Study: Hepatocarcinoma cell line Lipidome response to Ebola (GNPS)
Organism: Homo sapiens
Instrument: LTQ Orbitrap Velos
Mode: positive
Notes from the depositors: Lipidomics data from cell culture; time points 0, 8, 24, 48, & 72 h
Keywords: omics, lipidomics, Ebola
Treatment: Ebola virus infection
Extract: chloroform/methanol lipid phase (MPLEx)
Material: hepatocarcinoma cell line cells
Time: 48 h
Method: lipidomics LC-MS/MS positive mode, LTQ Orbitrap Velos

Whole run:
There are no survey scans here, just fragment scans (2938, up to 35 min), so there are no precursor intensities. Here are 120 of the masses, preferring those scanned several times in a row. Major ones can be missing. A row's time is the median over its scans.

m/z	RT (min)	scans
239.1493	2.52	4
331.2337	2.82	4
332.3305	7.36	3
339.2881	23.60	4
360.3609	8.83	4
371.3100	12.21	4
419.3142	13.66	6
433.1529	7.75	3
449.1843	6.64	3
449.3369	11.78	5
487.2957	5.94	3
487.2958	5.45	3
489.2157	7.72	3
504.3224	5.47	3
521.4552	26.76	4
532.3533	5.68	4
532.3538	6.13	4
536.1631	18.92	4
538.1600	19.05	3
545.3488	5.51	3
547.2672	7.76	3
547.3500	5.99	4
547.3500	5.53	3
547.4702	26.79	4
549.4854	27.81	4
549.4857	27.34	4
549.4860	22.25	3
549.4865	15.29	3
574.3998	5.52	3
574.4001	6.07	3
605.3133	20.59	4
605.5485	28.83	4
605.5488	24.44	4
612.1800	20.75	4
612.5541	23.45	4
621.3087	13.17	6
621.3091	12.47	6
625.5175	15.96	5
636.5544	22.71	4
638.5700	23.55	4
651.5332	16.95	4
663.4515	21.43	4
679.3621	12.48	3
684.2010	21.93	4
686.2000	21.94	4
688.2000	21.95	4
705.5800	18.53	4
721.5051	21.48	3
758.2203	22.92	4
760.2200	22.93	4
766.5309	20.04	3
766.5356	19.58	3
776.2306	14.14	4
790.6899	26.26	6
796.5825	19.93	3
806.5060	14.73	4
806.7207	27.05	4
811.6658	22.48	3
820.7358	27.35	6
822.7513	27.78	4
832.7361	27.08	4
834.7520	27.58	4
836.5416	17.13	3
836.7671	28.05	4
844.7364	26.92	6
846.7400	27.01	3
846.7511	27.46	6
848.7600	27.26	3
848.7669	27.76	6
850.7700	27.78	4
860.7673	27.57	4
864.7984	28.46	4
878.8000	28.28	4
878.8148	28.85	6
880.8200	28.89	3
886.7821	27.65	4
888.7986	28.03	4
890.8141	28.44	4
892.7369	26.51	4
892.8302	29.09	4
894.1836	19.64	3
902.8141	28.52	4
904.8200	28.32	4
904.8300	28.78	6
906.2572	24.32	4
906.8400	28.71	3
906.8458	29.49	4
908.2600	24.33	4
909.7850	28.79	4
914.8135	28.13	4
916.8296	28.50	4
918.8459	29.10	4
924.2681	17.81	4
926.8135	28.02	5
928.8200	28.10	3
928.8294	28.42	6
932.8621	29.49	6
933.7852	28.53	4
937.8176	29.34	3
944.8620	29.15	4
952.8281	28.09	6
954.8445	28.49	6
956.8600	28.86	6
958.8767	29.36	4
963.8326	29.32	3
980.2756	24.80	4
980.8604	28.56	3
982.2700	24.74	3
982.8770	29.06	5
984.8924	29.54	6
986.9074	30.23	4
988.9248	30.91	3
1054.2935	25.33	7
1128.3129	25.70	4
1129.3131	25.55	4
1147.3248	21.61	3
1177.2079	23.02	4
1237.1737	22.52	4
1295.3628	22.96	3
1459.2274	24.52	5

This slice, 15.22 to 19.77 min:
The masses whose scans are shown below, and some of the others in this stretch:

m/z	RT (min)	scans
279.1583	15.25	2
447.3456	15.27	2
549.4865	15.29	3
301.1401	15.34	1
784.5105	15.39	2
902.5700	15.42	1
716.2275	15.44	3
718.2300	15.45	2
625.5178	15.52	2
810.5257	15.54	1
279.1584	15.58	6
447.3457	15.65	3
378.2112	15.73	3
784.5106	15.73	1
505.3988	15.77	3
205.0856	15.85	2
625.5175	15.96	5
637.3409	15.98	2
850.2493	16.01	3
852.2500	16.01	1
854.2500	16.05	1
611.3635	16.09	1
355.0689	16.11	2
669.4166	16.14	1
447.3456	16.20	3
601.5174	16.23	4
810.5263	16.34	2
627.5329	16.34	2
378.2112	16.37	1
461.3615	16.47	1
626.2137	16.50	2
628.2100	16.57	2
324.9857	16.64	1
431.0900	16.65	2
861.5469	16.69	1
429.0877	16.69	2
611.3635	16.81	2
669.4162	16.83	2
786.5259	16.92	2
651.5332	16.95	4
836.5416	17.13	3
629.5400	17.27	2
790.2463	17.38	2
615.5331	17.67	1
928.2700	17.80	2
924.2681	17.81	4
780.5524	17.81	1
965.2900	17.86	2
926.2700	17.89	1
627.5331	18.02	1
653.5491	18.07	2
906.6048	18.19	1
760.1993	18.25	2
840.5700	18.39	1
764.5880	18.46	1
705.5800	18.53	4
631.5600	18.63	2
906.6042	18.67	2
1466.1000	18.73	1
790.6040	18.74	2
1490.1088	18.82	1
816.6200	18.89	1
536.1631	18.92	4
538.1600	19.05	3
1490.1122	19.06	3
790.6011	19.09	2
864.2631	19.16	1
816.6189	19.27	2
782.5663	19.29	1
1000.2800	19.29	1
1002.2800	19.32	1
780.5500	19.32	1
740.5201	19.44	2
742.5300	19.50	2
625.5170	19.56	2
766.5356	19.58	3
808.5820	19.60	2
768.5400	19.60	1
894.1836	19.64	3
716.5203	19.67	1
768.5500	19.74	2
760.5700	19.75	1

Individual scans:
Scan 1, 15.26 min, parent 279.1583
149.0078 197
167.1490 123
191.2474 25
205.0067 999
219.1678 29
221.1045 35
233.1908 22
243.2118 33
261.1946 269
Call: Ion formula C16H23O4+; adduct and structure open. A better scan would help confirm this. Some main peaks are unassigned, so the spectrum may be mixed.

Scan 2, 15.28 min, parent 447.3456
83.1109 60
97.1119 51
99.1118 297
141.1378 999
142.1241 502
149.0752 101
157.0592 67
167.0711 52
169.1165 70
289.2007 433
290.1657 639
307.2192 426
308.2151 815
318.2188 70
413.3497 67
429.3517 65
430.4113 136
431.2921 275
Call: Tentative composition C28H47O4+. A better scan would help confirm this. Some main peaks are unassigned, so the spectrum may be mixed.

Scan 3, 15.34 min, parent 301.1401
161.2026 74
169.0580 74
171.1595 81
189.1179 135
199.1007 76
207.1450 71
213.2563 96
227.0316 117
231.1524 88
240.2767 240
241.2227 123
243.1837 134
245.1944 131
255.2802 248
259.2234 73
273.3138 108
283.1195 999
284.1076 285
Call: Tentative composition C16H22NaO4+. A better scan would help confirm this. Some main peaks are unassigned, so the spectrum may be mixed.

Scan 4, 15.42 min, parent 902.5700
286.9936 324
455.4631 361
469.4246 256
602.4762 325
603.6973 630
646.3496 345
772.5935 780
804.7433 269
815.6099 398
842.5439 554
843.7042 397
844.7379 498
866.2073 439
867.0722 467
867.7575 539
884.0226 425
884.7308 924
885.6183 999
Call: Tentative composition C47H85NO13P+. Another ion of the same compound would help confirm this. Some main peaks are unassigned, so the spectrum may be mixed.

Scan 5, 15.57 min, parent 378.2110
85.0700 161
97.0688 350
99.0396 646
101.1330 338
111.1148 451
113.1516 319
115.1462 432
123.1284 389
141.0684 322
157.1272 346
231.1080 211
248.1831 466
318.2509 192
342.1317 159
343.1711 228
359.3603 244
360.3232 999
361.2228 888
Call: Small ions: 101.1330 C7H17+.

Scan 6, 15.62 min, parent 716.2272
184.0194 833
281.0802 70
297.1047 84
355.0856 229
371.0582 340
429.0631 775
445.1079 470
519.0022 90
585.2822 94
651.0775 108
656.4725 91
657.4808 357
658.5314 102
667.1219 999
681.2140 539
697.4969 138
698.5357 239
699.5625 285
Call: Reads as siloxane background ion. A better scan would help confirm this. Confidence 0.93.

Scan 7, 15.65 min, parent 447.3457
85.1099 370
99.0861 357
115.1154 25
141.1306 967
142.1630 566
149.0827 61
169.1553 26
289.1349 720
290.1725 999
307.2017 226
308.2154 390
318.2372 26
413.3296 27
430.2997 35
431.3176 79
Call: Tentative composition C28H47O4+. A better scan would help confirm this. Some main peaks are unassigned, so the spectrum may be mixed.

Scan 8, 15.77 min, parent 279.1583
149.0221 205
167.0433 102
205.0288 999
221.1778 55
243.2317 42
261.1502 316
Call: Tentative composition C16H23O4+. Some main peaks are unassigned, so the spectrum may be mixed.

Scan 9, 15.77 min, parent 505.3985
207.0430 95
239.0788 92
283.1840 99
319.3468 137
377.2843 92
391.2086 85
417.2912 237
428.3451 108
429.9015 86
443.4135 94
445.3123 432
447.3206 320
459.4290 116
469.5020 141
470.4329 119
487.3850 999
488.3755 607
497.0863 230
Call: Tentative composition C30H53N2O4+.

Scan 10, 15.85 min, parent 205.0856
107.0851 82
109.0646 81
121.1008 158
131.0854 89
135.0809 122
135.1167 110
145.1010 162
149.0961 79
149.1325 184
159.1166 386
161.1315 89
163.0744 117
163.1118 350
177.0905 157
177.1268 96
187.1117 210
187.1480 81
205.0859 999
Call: Tentative composition C12H13O3+. A better scan would help confirm this.

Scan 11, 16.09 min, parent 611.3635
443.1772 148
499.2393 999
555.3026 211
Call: Tentative composition C40H52O3P+. Confidence 0.66. Likely class: Benzene and substituted derivatives.
Peak assignments:
  443.1772 C28H28O3P+
  499.2393 C32H36O3P+
  555.3026 C36H44O3P+ (loss of C4H8)
Chance of each structure for C40H51O3P [M+H]+:
  CC(C)(C)c1ccc(OP(Oc2ccc(-c3ccccc3)cc2)Oc2ccc(C(C)(C)C)cc2C(C)(C)C)c(C(C)(C)C)c1 (in silico) (10%)
  other (90%)

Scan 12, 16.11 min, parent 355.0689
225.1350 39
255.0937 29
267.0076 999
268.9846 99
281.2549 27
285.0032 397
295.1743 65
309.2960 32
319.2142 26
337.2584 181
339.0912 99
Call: Reads as siloxane background ion. A better scan would help confirm this. Confidence 0.93.

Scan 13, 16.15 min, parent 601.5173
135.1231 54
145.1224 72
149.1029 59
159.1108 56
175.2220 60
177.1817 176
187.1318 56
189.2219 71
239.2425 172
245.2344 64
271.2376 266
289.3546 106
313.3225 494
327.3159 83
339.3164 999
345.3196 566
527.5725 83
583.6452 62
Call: Tentative composition C39H69O4+. Some main peaks are unassigned, so the spectrum may be mixed.

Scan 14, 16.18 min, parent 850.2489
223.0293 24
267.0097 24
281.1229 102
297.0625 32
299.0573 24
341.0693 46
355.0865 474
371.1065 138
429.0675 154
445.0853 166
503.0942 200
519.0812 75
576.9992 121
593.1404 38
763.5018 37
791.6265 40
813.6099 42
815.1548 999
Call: Reads as siloxane background ion. A better scan would help confirm this. Confidence 0.93.

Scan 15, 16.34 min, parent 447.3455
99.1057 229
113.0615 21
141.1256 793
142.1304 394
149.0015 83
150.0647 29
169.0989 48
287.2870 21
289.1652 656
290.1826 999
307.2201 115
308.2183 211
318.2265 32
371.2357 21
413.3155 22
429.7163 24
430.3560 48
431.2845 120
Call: Tentative composition C28H47O4+. Some main peaks are unassigned, so the spectrum may be mixed.

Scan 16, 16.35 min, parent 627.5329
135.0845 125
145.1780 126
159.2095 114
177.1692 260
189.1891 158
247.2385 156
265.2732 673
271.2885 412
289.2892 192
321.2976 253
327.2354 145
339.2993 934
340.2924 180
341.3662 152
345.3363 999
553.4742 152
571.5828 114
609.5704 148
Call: Tentative composition C41H71O4+.

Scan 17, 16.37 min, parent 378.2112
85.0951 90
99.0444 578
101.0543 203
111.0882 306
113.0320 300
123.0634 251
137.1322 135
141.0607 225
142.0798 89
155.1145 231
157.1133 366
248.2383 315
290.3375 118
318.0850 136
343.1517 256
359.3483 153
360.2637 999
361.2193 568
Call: Small ions: 137.1322 C10H17+, 99.0444 C5H7O2+.

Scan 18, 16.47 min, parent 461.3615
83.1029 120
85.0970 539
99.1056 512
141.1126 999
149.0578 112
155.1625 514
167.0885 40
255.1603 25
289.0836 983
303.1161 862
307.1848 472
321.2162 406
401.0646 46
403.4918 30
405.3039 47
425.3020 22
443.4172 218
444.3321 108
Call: Ion formula C29H49O4+; adduct and structure open. A better scan would help confirm this. Some main peaks are unassigned, so the spectrum may be mixed.

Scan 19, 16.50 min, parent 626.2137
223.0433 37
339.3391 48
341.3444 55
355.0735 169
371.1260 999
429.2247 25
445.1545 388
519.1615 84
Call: Reads as siloxane background ion. A better scan would help confirm this. Confidence 0.93.

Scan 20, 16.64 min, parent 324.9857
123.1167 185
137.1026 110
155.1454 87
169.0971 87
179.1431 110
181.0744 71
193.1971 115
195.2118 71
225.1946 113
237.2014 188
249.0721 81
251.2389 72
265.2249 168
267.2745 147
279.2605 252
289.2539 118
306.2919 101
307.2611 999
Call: Small ions: 123.1167 C9H15+.

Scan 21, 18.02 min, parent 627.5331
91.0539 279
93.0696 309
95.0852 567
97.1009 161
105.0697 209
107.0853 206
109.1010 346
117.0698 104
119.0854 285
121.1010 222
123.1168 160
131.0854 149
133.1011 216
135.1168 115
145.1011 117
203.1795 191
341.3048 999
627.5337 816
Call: Tentative composition C41H71O4+.
Peak assignments:
  91.0539 C7H7+
  93.0696 C7H9+
  95.0852 C7H11+
  97.1009 C7H13+
  105.0697 C8H9+
  107.0853 C8H11+
  109.1010 C8H13+
  117.0698 C9H9+
  119.0854 C9H11+
  121.1010 C9H13+
  123.1168 C9H15+
  131.0854 C10H11+
  133.1011 C10H13+
  135.1168 C10H15+
  145.1011 C11H13+
  203.1795 C15H23+
  341.3048 C21H41O3+
  627.5337 precursor

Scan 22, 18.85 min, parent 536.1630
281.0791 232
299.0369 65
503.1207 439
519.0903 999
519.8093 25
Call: Reads as siloxane background ion. A better scan would help confirm this. Confidence 0.93.

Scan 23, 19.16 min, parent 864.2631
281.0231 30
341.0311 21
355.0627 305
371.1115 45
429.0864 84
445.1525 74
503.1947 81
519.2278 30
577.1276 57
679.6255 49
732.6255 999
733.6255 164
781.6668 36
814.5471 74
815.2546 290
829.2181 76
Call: Reads as siloxane background ion. A better scan would help confirm this. Confidence 0.93.

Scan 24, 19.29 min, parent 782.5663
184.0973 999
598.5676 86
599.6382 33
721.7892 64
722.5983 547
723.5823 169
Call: Probably PC 36:4, C44H80NO8P, as [M+H]+. Confidence 0.80.
Peak assignments:
  184.0973 C9H14NO3+

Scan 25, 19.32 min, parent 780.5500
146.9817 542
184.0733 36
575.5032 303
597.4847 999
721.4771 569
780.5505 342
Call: C42H80NNaO8P+; most likely C42H80NO8P as [M+Na]+. No structure assigned. Confidence 0.83. Likely class: Glycerophospholipids.
Peak assignments:
  146.9817 C2H5NaO4P+
  575.5032 C37H67O4+
  721.4771 C39H71NaO8P+ (loss of C3H9N)
  780.5505 precursor

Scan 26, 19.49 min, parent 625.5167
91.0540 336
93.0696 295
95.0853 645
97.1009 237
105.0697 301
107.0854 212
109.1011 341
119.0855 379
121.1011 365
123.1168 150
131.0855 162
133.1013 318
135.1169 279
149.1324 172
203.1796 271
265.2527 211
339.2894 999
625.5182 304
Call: Ion formula C41H69O4+; adduct and structure open. Confidence 0.98. Likely class: Glycerolipids.
Peak assignments:
  91.0540 C7H7+
  93.0696 C7H9+
  95.0853 C7H11+
  97.1009 C7H13+
  105.0697 C8H9+
  107.0854 C8H11+
  109.1011 C8H13+
  119.0855 C9H11+
  121.1011 C9H13+
  123.1168 C9H15+
  131.0855 C10H11+
  133.1013 C10H13+
  135.1169 C10H15+
  149.1324 C11H17+
  203.1796 C15H23+
  265.2527 C18H33O+
  339.2894 C21H39O3+
  625.5182 precursor

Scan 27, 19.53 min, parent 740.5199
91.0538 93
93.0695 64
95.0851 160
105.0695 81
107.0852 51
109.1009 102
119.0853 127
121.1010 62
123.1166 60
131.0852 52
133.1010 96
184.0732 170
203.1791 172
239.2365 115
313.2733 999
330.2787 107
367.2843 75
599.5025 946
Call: Ion formula C41H75NO8P+; adduct and structure open. Confidence 1.00. Likely class: Glycerophospholipids.
Peak assignments:
  91.0538 C7H7+
  93.0695 C7H9+
  95.0851 C7H11+
  105.0695 C8H9+
  107.0852 C8H11+
  109.1009 C8H13+
  119.0853 C9H11+
  121.1010 C9H13+
  123.1166 C9H15+
  131.0852 C10H11+
  133.1010 C10H13+
  184.0732 C5H15NO4P+
  203.1791 C15H23+
  239.2365 C16H31O+
  313.2733 C19H37O3+
  330.2787 C22H36NO+
  367.2843 C22H39O4+
  599.5025 C39H67O4+

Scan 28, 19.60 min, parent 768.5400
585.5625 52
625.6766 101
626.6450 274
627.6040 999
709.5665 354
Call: Tentative composition C43H77NO8P+. What was isolated is the M+2 isotope of that ion.

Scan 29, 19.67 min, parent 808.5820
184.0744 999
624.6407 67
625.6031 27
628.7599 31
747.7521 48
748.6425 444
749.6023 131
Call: [M+H]+ of PC 38:5, C46H82NO8P (rule-based lipid annotation). Sum composition; the individual chains are not resolved.

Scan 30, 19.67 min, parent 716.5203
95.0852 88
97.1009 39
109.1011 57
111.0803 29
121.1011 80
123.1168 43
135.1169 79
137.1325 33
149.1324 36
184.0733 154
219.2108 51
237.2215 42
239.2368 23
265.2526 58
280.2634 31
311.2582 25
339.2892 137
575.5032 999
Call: Ion formula C39H75NO8P+; adduct and structure open. Confidence 1.00.
Peak assignments:
  95.0852 C7H11+
  109.1011 C8H13+
  121.1011 C9H13+
  123.1168 C9H15+
  135.1169 C10H15+
  184.0733 C5H15NO4P+
  219.2108 C16H27+
  237.2215 C16H29O+
  265.2526 C18H33O+
  339.2892 C21H39O3+
  575.5032 C37H67O4+

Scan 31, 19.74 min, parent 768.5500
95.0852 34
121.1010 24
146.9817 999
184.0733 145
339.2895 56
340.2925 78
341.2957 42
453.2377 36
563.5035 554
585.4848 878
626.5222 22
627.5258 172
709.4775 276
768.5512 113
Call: Tentative composition C41H80NNaO8P+. Confidence 0.74. Likely class: Glycerophospholipids.
Peak assignments:
  146.9817 C2H5NaO4P+
  339.2895 C21H39O3+
  563.5035 C36H67O4+
  709.4775 C38H71NaO8P+ (loss of C3H9N)
  768.5512 precursor

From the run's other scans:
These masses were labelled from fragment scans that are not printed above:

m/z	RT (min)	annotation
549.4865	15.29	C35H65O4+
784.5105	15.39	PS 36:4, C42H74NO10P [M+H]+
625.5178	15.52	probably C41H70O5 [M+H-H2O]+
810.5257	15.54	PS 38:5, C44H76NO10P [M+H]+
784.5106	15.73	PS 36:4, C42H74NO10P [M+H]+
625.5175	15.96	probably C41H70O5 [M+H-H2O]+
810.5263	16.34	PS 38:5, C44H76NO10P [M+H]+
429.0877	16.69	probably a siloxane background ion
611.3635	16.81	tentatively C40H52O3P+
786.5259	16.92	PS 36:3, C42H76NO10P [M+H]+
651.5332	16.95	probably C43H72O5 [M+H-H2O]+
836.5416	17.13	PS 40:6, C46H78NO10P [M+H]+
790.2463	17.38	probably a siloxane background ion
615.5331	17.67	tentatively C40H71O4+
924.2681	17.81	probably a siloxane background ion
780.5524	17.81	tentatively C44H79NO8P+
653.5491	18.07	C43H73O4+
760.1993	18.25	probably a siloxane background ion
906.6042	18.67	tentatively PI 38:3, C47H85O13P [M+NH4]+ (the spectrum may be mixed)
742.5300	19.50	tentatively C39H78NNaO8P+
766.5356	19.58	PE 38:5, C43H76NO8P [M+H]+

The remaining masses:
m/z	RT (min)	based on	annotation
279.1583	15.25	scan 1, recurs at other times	probably C16H23O4+ (the spectrum may be mixed) (perhaps background, or a peak's tail)
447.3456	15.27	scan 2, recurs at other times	tentatively C28H47O4+ (the spectrum may be mixed) (perhaps background, or a peak's tail)
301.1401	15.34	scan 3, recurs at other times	tentatively C16H22NaO4+ (the spectrum may be mixed) (perhaps background, or a peak's tail)
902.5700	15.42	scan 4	tentatively C47H85NO13P+ (the spectrum may be mixed)
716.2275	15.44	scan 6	probably a siloxane background ion
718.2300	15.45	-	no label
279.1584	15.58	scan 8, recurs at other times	tentatively C16H23O4+ (the spectrum may be mixed) (perhaps background, or a peak's tail)
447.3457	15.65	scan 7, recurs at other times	tentatively C28H47O4+ (the spectrum may be mixed) (perhaps background, or a peak's tail)
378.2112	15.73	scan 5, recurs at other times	no label (perhaps background, or a peak's tail)
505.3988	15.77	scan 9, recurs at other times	tentatively C30H53N2O4+ (perhaps background, or a peak's tail)
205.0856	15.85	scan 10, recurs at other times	tentatively C12H13O3+ (perhaps background, or a peak's tail)
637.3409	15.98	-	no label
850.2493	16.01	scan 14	probably a siloxane background ion
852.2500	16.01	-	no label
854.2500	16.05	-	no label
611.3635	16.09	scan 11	tentatively C40H52O3P+
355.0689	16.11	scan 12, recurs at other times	probably a siloxane background ion (perhaps background, or a peak's tail)
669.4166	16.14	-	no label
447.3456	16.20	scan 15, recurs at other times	tentatively C28H47O4+ (the spectrum may be mixed) (perhaps background, or a peak's tail)
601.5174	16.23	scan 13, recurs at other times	tentatively C39H69O4+ (the spectrum may be mixed) (perhaps background, or a peak's tail)
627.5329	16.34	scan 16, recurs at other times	tentatively C41H71O4+ (perhaps background, or a peak's tail)
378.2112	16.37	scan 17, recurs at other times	no label (perhaps background, or a peak's tail)
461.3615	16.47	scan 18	probably C29H49O4+ (the spectrum may be mixed)
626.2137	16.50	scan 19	probably a siloxane background ion
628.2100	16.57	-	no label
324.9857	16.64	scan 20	no label
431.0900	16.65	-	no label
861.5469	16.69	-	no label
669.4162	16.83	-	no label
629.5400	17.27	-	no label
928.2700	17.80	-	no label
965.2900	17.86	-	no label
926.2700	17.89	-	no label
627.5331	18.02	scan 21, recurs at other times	tentatively C41H71O4+ (perhaps background, or a peak's tail)
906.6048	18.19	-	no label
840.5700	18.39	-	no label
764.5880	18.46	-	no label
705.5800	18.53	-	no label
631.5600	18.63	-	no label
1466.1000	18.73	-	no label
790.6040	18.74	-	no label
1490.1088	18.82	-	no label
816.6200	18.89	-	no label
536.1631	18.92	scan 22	probably a siloxane background ion
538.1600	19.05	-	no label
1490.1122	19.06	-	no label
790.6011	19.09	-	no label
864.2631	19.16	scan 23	probably a siloxane background ion
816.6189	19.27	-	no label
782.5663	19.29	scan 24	likely PC 36:4, C44H80NO8P [M+H]+
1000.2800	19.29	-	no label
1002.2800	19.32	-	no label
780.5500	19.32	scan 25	probably C42H80NO8P [M+Na]+
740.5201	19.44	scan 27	C41H75NO8P+
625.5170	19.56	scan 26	C41H69O4+
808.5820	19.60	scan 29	PC 38:5, C46H82NO8P [M+H]+
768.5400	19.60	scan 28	perhaps an isotope peak of C43H77NO8P+
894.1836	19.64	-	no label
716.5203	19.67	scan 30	C39H75NO8P+
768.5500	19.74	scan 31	tentatively C41H80NNaO8P+
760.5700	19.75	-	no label